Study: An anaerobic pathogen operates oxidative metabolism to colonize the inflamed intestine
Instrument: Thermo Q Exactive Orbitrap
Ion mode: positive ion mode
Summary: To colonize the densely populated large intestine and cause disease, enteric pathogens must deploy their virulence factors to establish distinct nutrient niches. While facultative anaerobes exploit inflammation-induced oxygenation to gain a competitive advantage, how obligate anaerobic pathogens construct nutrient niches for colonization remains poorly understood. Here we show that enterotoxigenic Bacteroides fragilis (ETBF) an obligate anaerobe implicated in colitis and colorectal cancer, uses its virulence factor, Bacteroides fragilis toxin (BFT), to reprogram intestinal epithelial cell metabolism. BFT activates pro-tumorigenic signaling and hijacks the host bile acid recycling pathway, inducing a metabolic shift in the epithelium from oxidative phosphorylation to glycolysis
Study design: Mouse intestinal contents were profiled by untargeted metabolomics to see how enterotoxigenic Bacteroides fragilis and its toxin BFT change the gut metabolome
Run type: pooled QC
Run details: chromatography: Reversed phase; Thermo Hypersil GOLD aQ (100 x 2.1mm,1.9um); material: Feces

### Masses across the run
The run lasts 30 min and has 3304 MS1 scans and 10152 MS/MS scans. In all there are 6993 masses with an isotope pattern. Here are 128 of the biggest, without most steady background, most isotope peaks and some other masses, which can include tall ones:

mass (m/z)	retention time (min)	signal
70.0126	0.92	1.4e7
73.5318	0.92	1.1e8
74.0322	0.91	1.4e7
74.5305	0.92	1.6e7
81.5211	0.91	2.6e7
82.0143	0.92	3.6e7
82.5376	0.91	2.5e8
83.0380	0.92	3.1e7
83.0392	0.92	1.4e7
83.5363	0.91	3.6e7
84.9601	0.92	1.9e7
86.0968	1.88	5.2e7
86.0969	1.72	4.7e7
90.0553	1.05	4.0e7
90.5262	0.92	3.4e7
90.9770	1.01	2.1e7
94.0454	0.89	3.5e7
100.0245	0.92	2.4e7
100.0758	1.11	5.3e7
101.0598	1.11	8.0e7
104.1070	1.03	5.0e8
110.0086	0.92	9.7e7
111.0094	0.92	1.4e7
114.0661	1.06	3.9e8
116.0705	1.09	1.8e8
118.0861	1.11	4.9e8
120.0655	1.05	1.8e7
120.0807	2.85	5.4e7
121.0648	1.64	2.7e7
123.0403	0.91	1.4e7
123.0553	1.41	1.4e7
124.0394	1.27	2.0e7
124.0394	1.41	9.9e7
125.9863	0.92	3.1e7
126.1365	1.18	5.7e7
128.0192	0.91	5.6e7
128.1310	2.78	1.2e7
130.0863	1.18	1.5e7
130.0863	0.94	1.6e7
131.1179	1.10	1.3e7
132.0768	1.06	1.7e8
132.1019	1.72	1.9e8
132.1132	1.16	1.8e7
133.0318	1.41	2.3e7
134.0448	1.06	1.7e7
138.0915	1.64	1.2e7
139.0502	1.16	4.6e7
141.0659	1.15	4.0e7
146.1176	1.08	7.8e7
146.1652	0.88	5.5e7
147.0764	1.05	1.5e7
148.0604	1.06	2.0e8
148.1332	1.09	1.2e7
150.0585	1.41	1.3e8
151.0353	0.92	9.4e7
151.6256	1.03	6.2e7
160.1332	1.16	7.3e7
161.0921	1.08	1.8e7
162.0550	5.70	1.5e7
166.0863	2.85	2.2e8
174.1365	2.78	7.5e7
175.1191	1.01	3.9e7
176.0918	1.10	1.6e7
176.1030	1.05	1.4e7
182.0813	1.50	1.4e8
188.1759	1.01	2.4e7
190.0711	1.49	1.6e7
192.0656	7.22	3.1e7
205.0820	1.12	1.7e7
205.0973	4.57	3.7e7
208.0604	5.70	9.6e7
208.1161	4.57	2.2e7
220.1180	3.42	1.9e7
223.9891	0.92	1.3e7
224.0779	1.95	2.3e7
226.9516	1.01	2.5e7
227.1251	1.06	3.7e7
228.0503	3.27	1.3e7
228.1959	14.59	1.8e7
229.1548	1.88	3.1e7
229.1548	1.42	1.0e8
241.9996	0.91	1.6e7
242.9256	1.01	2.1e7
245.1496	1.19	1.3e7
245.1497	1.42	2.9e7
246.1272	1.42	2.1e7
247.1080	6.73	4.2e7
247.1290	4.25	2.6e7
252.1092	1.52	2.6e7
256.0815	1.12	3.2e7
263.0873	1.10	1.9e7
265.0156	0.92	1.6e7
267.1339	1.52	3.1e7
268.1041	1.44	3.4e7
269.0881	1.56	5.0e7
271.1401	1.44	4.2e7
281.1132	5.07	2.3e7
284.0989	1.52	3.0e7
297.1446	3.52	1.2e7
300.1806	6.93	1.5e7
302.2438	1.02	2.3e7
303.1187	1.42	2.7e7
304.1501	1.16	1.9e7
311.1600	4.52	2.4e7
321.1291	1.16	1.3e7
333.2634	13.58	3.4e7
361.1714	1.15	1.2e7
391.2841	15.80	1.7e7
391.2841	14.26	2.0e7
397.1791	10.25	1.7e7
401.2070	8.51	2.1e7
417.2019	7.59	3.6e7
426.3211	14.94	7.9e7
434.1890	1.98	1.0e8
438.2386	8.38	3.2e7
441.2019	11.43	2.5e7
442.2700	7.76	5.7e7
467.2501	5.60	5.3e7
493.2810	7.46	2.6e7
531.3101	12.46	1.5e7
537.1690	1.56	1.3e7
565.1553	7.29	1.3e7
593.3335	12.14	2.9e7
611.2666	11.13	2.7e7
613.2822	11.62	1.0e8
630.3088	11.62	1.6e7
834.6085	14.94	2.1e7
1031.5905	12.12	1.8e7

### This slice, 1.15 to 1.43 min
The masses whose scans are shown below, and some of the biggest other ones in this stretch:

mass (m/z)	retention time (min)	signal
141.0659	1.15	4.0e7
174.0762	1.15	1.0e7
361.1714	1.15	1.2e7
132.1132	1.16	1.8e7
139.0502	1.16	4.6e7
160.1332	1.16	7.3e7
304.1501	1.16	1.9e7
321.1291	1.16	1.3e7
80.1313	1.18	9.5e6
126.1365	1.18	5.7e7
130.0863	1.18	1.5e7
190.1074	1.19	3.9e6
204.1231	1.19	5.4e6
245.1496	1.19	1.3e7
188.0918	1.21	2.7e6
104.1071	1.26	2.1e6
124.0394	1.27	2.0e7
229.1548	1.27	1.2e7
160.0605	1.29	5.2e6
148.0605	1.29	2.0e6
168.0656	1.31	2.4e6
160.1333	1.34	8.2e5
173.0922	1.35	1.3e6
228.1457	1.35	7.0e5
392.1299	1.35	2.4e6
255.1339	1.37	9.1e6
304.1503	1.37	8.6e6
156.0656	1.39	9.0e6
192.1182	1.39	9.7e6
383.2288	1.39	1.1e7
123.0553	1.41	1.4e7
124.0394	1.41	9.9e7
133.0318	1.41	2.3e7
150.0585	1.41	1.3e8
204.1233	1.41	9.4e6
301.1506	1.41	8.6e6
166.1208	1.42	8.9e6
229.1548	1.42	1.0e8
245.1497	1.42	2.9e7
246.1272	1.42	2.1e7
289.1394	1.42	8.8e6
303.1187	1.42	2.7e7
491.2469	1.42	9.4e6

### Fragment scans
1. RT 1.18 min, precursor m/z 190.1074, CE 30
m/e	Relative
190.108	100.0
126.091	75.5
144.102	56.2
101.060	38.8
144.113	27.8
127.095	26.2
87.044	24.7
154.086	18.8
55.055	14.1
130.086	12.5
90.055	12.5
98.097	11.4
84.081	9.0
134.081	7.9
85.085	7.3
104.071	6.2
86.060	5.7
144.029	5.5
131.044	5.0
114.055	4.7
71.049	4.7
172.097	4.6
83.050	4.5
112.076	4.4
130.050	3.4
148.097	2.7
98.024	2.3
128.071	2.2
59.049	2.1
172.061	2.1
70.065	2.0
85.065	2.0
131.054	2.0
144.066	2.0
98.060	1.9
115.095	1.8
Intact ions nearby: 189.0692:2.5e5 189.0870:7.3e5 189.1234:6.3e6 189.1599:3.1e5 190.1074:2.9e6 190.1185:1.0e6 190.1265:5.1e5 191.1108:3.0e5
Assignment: The ion is C8H16NO4+. Class: Carboxylic acids and derivatives.
Peak formulas, by exact mass:
- 55.055 C4H7+
- 71.049 C4H7O+
- 83.050 C5H7O+
- 84.081 C5H10N+
- 86.060 C4H8NO+
- 87.044 C4H7O2+
- 90.055 C3H8NO2+
- 98.097 C6H12N+ loss of C2H4O4
- 101.060 C5H9O2+ loss of C3H7NO2
- 104.071 C4H10NO2+ loss of C4H6O2
- 112.076 C6H10NO+ loss of C2H6O3
- 114.055 C5H8NO2+ loss of C3H8O2
- 126.091 C7H12NO+ loss of CH2O2 + H2O
- 130.050 C5H8NO3+ loss of C3H8O
- 130.086 C6H12NO2+ loss of C2H4O2
- 134.081 C5H12NO3+ loss of C3H4O
- 144.102 C7H14NO2+ loss of CH2O2
- 154.086 C8H12NO2+ loss of 2 H2O
- 172.097 C8H14NO3+ loss of H2O
- 190.108 C8H16NO4+ (precursor)

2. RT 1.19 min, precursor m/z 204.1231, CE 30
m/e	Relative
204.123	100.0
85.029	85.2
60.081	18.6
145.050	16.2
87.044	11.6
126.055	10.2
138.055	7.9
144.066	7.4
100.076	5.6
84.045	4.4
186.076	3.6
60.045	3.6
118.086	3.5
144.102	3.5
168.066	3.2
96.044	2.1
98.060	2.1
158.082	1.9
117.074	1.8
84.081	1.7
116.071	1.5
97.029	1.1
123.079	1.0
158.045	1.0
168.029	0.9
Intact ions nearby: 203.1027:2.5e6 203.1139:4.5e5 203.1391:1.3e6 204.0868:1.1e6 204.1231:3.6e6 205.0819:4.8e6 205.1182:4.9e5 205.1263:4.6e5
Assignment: The ion is C9H18NO4+.
Peak formulas, by exact mass:
- 60.045 C2H6NO+
- 60.081 C3H10N+
- 84.045 C4H6NO+
- 85.029 C4H5O2+
- 87.044 C4H7O2+
- 100.076 C5H10NO+
- 118.086 C5H12NO2+ loss of C4H6O2
- 126.055 C6H8NO2+
- 138.055 C7H8NO2+
- 144.066 C6H10NO3+ loss of C3H8O
- 144.102 C7H14NO2+ loss of C2H4O2
- 145.050 C6H9O4+ loss of C3H9N
- 204.123 C9H18NO4+ (precursor)

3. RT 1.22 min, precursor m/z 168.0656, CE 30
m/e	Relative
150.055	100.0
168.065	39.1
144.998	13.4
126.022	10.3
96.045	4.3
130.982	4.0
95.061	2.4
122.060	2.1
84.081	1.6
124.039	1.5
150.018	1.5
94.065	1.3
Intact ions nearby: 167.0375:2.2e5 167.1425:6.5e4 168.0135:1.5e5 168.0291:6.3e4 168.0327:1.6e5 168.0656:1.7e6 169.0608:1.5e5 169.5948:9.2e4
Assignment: Likely formula C8H9NO3 ([M+H]+, ion C8H10NO3+).
Peak formulas, by exact mass:
- 96.045 C5H6NO+ loss of C3H4O2
- 150.055 C8H8NO2+ loss of H2O
- 168.065 C8H10NO3+ (precursor)

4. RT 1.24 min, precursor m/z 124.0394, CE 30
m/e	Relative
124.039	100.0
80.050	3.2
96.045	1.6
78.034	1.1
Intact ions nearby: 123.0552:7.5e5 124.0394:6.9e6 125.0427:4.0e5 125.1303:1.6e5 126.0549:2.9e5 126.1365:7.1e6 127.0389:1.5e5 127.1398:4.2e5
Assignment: Likely nicotinic acid, O=C(O)c1cccnc1 (C6H5NO2, [M+H]+). Class: Pyridines and derivatives.
Peak formulas, by exact mass:
- 78.034 C5H4N+ loss of CH2O2
- 80.050 C5H6N+ loss of CO2
- 96.045 C5H6NO+ loss of CO
- 124.039 C6H6NO2+ (precursor)
Possible structures for C6H5NO2 [M+H]+ (probability):
- nicotinic acid, O=C(O)c1cccnc1 (88%)
- other (12%)

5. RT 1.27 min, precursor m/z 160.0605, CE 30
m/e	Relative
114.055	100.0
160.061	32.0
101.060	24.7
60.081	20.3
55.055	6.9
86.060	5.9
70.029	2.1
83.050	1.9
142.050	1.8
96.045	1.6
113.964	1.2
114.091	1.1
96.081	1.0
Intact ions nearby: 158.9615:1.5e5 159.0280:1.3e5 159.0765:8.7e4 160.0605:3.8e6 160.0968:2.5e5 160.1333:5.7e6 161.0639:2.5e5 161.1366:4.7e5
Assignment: Likely formula C6H9NO4 ([M+H]+, ion C6H10NO4+).
Peak formulas, by exact mass:
- 55.055 C4H7+
- 60.081 C3H10N+ loss of C3O4
- 86.060 C4H8NO+ loss of C2H2O3
- 101.060 C5H9O2+ loss of CHNO2
- 114.055 C5H8NO2+ loss of CH2O2
- 160.061 C6H10NO4+ (precursor)

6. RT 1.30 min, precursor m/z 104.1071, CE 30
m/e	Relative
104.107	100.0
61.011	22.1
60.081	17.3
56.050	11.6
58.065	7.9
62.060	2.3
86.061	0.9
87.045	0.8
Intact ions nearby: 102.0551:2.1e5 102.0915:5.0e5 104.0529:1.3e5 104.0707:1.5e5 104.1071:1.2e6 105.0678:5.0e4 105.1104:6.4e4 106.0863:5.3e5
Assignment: The ion is C5H14NO+. Class: Organonitrogen compounds.
Peak formulas, by exact mass:
- 56.050 C3H6N+
- 58.065 C3H8N+ loss of C2H6O
- 60.081 C3H10N+ loss of C2H4O
- 62.060 C2H8NO+ loss of C3H6
- 104.107 C5H14NO+ (precursor)

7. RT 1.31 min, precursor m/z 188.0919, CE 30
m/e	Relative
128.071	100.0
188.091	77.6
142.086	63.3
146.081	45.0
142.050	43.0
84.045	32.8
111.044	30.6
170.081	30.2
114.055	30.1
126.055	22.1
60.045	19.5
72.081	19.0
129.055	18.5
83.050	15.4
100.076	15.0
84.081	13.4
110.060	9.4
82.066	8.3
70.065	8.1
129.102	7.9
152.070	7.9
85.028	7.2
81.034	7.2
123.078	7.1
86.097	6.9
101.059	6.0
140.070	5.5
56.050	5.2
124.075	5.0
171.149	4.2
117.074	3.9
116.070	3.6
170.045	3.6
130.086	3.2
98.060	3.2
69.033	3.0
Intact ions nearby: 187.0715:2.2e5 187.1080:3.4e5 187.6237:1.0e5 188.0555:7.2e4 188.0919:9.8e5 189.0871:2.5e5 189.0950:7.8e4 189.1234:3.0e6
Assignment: The ion is C8H14NO4+.
Peak formulas, by exact mass:
- 56.050 C3H6N+
- 60.045 C2H6NO+
- 70.065 C4H8N+
- 72.081 C4H10N+
- 81.034 C5H5O+
- 82.066 C5H8N+
- 83.050 C5H7O+
- 84.045 C4H6NO+
- 84.081 C5H10N+
- 85.028 C4H5O2+
- 86.097 C5H12N+
- 100.076 C5H10NO+ loss of C3H4O3
- 101.059 C5H9O2+ loss of C3H5NO2
- 110.060 C6H8NO+ loss of C2H6O3
- 111.044 C6H7O2+ loss of C2H7NO2
- 114.055 C5H8NO2+ loss of C3H6O2
- 124.075 C7H10NO+ loss of CH2O2 + H2O
- 126.055 C6H8NO2+ loss of C2H6O2
- 128.071 C6H10NO2+ loss of C2H4O2
- 129.055 C6H9O3+ loss of C2H5NO
- 140.070 C7H10NO2+ loss of CH4O2
- 142.050 C6H8NO3+ loss of C2H6O
- 142.086 C7H12NO2+ loss of CH2O2
- 146.081 C6H12NO3+ loss of C2H2O
- 152.070 C8H10NO2+ loss of 2 H2O
- 170.081 C8H12NO3+ loss of H2O
- 188.091 C8H14NO4+ (precursor)

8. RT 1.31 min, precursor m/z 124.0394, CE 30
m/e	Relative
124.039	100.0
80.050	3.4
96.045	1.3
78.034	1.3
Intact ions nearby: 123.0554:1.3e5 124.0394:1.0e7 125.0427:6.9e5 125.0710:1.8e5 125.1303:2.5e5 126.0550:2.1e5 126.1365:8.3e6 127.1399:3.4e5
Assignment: Likely nicotinic acid, O=C(O)c1cccnc1 (C6H5NO2, [M+H]+). Class: Pyridines and derivatives.
Peak formulas, by exact mass:
- 78.034 C5H4N+ loss of CH2O2
- 80.050 C5H6N+ loss of CO2
- 96.045 C5H6NO+ loss of CO
- 124.039 C6H6NO2+ (precursor)
Possible structures for C6H5NO2 [M+H]+ (probability):
- nicotinic acid, O=C(O)c1cccnc1 (88%)
- other (12%)

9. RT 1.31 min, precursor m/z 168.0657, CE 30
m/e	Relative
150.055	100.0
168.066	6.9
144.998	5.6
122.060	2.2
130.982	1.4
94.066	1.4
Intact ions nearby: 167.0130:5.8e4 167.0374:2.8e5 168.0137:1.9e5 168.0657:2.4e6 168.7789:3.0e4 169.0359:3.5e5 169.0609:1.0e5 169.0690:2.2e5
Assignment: The ion is C8H10NO3+.
Peak formulas, by exact mass:
- 150.055 C8H8NO2+ loss of H2O
- 168.066 C8H10NO3+ (precursor)

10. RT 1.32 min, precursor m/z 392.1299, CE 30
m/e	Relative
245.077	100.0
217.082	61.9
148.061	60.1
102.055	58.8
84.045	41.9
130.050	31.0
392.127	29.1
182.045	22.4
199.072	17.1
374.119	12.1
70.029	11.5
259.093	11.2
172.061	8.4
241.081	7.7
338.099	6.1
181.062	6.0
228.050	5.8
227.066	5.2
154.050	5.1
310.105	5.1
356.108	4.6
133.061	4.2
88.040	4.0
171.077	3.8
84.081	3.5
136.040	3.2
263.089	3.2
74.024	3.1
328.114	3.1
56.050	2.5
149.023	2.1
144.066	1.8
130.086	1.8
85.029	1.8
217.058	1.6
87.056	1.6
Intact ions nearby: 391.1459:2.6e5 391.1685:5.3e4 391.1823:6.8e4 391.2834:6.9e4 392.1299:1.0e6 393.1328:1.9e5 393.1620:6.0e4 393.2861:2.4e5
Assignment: Tentatively Asp-Glu-Glu, NC(CC(=O)O)C(=O)NC(CCC(=O)O)C(=O)NC(CCC(=O)O)C(=O)O or a related isomer (C14H21N3O10, [M+H]+).
Peak formulas, by exact mass:
- 70.029 C3H4NO+
- 84.045 C4H6NO+
- 88.040 C3H6NO2+
- 102.055 C4H8NO2+
- 130.050 C5H8NO3+
- 133.061 C4H9N2O3+
- 148.061 C5H10NO4+
- 154.050 C7H8NO3+
- 172.061 C7H10NO4+
- 181.062 C8H9N2O3+
- 182.045 C8H8NO4+
- 199.072 C8H11N2O4+
- 217.082 C8H13N2O5+
- 227.066 C9H11N2O5+
- 228.050 C9H10NO6+
- 241.081 C10H13N2O5+
- 245.077 C9H13N2O6+
- 259.093 C10H15N2O6+
- 338.099 C14H16N3O7+ loss of 3 H2O
- 374.119 C14H20N3O9+ loss of H2O
- 392.127 C14H22N3O10+ (precursor)
Possible structures for C14H21N3O10 [M+H]+ (probability):
- Asp-Glu-Glu, NC(CC(=O)O)C(=O)NC(CCC(=O)O)C(=O)NC(CCC(=O)O)C(=O)O (29%)
- other (71%)

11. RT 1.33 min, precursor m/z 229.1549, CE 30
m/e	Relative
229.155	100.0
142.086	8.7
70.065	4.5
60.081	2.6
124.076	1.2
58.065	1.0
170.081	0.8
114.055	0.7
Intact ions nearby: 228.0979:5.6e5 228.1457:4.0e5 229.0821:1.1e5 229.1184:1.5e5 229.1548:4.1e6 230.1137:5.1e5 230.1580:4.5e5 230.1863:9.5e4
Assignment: The ion is C11H21N2O3+. Class: Carboxylic acids and derivatives. Possibly formed in the source.
Peak formulas, by exact mass:
- 58.065 C3H8N+
- 60.081 C3H10N+
- 70.065 C4H8N+
- 114.055 C5H8NO2+
- 124.076 C7H10NO+
- 142.086 C7H12NO2+ loss of C4H9NO
- 170.081 C8H12NO3+ loss of C3H9N
- 229.155 C11H21N2O3+ (precursor)

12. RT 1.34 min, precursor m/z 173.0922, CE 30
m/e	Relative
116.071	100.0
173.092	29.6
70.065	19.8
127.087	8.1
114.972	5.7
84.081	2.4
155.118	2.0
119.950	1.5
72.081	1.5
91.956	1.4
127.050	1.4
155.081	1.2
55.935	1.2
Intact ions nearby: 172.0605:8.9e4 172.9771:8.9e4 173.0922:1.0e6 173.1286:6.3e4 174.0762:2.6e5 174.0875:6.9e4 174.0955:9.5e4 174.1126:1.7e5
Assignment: Likely Glycyl-L-proline, NCC(=O)N1CCCC1C(=O)O or a close isomer (C7H12N2O3, [M+H]+).
Peak formulas, by exact mass:
- 70.065 C4H8N+
- 116.071 C5H10NO2+ loss of C2H3NO
- 127.087 C6H11N2O+ loss of CH2O2
- 173.092 C7H13N2O3+ (precursor)

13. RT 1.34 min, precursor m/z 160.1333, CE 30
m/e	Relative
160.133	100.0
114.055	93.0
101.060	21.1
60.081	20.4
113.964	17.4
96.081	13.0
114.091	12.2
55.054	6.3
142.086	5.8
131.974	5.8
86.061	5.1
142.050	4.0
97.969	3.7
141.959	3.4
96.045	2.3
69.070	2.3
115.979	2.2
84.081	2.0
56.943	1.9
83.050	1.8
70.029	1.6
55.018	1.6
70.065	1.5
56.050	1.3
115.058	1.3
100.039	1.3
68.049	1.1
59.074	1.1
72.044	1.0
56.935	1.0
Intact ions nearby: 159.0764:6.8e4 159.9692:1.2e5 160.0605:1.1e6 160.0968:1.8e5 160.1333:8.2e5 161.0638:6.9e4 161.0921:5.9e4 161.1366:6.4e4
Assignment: The ion is C8H18NO2+. The spectrum may be mixed.

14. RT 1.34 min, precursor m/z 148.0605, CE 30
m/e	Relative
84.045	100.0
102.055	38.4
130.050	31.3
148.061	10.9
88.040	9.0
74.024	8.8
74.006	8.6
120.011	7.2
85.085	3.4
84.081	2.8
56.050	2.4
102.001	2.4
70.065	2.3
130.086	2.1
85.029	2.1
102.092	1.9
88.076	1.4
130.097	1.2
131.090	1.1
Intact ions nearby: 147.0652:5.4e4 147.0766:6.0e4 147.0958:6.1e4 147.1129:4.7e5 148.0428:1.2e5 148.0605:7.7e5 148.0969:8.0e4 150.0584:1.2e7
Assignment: Level 2: glutamic acid | C5H9NO4 | [M+H]+ | NC(CCC(=O)O)C(=O)O. Compound class: Organic acids and derivatives / Carboxylic acids and derivatives.
Peak formulas, by exact mass:
- 56.050 C3H6N+ loss of C2H4O4
- 84.045 C4H6NO+ loss of CH2O2 + H2O
- 85.029 C4H5O2+ loss of CH5NO2
- 102.055 C4H8NO2+ loss of CH2O2
- 130.050 C5H8NO3+ loss of H2O
- 148.061 C5H10NO4+ (precursor)

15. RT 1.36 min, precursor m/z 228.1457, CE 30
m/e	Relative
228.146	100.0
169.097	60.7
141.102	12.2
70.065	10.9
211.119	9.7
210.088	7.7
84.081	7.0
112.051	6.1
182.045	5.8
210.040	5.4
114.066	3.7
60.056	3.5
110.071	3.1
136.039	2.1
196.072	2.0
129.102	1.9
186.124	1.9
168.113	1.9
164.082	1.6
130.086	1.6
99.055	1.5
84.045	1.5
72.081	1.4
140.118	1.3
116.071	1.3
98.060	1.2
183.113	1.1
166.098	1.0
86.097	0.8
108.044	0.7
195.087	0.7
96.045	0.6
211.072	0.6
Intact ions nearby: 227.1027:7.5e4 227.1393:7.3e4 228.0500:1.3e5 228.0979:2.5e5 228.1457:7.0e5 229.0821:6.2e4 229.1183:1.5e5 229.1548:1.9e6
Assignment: Likely formula C9H17N5O2 ([M+H]+, ion C9H18N5O2+). Class: Carboxylic acids and derivatives.
Peak formulas, by exact mass:
- 70.065 C4H8N+
- 84.081 C5H10N+
- 110.071 C5H8N3+
- 112.051 C4H6N3O+
- 114.066 C4H8N3O+
- 141.102 C7H13N2O+ loss of C2H5N3O
- 169.097 C8H13N2O2+ loss of CH5N3
- 211.119 C9H15N4O2+ loss of NH3
- 228.146 C9H18N5O2+ (precursor)
Possible structures for C9H17N5O2 [M+H]+ (probability):
- CC1NC(=O)C(CCCNC(=N)N)NC1=O (in silico) (15%)
- CCN1C(=O)NC(=O)C1CCCN=C(N)N (3%)
- other (82%)

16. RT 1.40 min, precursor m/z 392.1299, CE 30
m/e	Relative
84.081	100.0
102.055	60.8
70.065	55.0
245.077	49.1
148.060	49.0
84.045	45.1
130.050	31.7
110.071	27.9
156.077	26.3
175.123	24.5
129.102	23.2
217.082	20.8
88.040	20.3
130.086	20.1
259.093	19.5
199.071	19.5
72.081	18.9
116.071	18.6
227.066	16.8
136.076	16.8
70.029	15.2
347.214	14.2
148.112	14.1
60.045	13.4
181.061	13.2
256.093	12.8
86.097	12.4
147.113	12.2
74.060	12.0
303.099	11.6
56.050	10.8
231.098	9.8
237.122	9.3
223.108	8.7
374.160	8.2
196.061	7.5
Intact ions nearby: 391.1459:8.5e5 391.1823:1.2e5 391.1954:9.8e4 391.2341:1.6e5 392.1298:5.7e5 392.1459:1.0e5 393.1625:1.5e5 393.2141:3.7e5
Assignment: Best ion formula, uncertain: C14H22N3O10+.
Peak formulas, by exact mass:
- 56.050 C3H6N+
- 60.045 C2H6NO+
- 70.029 C3H4NO+
- 70.065 C4H8N+
- 72.081 C4H10N+
- 74.060 C3H8NO+
- 84.045 C4H6NO+
- 84.081 C5H10N+
- 86.097 C5H12N+
- 88.040 C3H6NO2+
- 102.055 C4H8NO2+
- 110.071 C5H8N3+
- 116.071 C5H10NO2+
- 129.102 C6H13N2O+
- 130.050 C5H8NO3+
- 130.086 C6H12NO2+
- 136.076 C8H10NO+
- 147.113 C6H15N2O2+
- 148.060 C5H10NO4+
- 148.112 C10H14N+
- 156.077 C6H10N3O2+
- 175.123 C11H15N2+
- 181.061 C8H9N2O3+
- 196.061 C9H10NO4+
- 199.071 C8H11N2O4+
- 217.082 C8H13N2O5+
- 223.108 C11H15N2O3+
- 227.066 C9H11N2O5+
- 231.098 C9H15N2O5+
- 245.077 C9H13N2O6+
- 256.093 C10H14N3O5+
- 259.093 C10H15N2O6+
Possible structures for C14H21N3O10 [M+H]+ (probability):
- Glu-Asp-Glu, NC(CCC(=O)O)C(=O)NC(CC(=O)O)C(=O)NC(CCC(=O)O)C(=O)O (19%)
- Asp-Glu-Glu, NC(CC(=O)O)C(=O)NC(CCC(=O)O)C(=O)NC(CCC(=O)O)C(=O)O (16%)
- Glu-Glu-Asp, NC(CCC(=O)O)C(=O)NC(CCC(=O)O)C(=O)NC(CC(=O)O)C(=O)O (12%)
- other (53%)

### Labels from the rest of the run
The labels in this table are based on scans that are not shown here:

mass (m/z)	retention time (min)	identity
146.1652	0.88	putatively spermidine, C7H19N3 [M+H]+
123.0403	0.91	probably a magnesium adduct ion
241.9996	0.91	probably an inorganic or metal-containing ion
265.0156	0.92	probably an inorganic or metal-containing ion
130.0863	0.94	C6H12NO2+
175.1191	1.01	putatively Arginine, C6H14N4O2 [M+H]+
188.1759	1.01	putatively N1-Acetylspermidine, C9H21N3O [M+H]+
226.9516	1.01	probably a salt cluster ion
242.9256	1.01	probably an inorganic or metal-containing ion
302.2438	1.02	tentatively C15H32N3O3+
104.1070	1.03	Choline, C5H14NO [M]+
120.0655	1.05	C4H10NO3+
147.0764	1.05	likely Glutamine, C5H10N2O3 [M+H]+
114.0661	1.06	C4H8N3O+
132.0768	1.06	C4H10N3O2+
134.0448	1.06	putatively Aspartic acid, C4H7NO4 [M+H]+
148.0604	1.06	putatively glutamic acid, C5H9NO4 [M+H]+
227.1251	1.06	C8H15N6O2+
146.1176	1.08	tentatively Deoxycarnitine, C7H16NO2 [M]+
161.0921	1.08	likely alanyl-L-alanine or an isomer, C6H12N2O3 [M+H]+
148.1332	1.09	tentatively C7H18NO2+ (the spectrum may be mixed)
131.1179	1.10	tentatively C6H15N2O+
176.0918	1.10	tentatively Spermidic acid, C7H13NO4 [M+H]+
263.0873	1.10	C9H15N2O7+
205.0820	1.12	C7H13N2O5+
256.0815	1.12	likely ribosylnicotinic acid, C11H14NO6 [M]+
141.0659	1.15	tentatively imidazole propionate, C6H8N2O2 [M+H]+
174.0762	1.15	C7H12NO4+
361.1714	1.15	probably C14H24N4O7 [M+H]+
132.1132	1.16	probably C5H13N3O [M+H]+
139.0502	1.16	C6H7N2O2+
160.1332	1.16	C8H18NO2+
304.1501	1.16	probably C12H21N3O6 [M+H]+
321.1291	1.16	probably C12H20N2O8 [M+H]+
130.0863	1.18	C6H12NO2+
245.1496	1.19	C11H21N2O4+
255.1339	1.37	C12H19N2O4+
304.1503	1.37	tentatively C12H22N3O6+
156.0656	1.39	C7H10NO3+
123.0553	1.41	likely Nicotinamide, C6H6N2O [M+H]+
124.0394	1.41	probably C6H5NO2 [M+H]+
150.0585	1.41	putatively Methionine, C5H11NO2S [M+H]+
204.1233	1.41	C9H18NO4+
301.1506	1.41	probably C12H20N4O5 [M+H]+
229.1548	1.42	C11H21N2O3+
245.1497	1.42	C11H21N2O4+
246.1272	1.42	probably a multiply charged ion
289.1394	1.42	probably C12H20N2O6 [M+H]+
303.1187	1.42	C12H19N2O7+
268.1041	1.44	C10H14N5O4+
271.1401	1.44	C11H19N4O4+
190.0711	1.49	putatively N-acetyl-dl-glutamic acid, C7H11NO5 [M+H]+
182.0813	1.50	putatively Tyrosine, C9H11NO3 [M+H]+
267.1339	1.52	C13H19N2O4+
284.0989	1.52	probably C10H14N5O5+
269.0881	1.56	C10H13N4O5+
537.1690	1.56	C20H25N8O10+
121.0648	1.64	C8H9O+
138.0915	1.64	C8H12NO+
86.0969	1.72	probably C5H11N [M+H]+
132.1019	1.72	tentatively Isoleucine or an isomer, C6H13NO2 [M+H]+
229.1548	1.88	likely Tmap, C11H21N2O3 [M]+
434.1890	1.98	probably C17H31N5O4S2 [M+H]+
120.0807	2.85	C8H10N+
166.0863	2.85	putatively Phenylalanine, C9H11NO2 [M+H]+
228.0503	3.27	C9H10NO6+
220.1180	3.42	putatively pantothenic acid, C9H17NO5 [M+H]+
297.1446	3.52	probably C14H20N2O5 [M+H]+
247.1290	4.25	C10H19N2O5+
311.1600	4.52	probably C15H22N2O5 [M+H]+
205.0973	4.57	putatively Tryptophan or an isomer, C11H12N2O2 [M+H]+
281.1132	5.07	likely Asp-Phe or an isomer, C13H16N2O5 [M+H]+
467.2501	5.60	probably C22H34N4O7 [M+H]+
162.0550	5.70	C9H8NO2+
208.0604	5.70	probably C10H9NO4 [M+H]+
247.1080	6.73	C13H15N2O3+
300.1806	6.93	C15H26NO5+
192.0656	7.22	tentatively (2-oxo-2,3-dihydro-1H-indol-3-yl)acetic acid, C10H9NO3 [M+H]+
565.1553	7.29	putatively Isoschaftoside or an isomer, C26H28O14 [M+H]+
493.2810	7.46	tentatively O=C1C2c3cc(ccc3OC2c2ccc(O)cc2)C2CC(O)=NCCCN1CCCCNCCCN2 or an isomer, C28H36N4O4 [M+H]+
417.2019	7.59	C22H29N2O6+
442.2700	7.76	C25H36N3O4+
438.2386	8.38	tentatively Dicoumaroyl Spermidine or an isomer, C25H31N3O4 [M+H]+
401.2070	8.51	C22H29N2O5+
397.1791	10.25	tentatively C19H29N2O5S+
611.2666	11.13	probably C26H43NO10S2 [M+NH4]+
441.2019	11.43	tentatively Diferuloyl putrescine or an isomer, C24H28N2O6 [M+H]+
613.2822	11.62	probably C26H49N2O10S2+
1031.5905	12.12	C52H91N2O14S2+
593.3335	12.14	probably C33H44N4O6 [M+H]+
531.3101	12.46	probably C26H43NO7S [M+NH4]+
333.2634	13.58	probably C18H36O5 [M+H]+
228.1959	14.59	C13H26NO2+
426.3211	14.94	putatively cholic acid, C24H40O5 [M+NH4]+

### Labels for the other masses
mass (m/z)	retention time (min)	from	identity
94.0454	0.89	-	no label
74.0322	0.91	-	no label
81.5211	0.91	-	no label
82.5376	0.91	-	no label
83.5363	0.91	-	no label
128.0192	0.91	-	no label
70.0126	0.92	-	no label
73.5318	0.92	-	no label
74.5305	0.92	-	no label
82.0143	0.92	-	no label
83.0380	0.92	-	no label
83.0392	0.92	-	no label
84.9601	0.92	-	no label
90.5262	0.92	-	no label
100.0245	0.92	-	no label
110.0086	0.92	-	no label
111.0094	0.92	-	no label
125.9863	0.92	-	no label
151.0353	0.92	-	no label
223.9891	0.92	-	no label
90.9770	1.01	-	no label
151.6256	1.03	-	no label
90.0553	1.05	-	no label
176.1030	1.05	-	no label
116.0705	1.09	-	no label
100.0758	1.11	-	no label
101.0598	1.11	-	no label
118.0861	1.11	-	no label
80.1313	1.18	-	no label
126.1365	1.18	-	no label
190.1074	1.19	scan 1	C8H16NO4+
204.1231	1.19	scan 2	C9H18NO4+
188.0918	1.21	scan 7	C8H14NO4+
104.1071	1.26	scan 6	C5H14NO+
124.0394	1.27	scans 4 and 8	likely nicotinic acid, C6H5NO2 [M+H]+
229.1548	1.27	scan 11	C11H21N2O3+
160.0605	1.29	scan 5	probably C6H9NO4 [M+H]+
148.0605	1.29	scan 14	putatively glutamic acid, C5H9NO4 [M+H]+
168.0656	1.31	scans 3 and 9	probably C8H9NO3 [M+H]+
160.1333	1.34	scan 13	probably C8H18NO2+ (the spectrum may be mixed)
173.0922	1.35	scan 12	likely Glycyl-L-proline or an isomer, C7H12N2O3 [M+H]+
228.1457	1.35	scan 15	probably C9H17N5O2 [M+H]+
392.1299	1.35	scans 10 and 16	tentatively Asp-Glu-Glu or an isomer, C14H21N3O10 [M+H]+
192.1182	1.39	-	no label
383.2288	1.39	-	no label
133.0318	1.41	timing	probably [M+H-NH3]+ of the molecule that gives 150.0585 (putatively Methionine)
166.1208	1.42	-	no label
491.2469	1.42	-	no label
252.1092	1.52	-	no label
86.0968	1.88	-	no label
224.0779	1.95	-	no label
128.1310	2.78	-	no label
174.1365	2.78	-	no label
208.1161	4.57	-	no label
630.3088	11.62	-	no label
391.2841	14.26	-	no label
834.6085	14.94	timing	probably [2M+NH4]+ of the molecule that gives 426.3211 (putatively cholic acid)
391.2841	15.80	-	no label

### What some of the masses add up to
- At 1.41 min, 2 masses probably come from one molecule, putatively Methionine (C5H11NO2S): 150.0585 [M+H]+ and 133.0318 [M+H-NH3]+.
- At 14.94 min, 2 masses probably come from one molecule, putatively cholic acid (C24H40O5): 426.3211 [M+NH4]+ and 834.6085 [2M+NH4]+.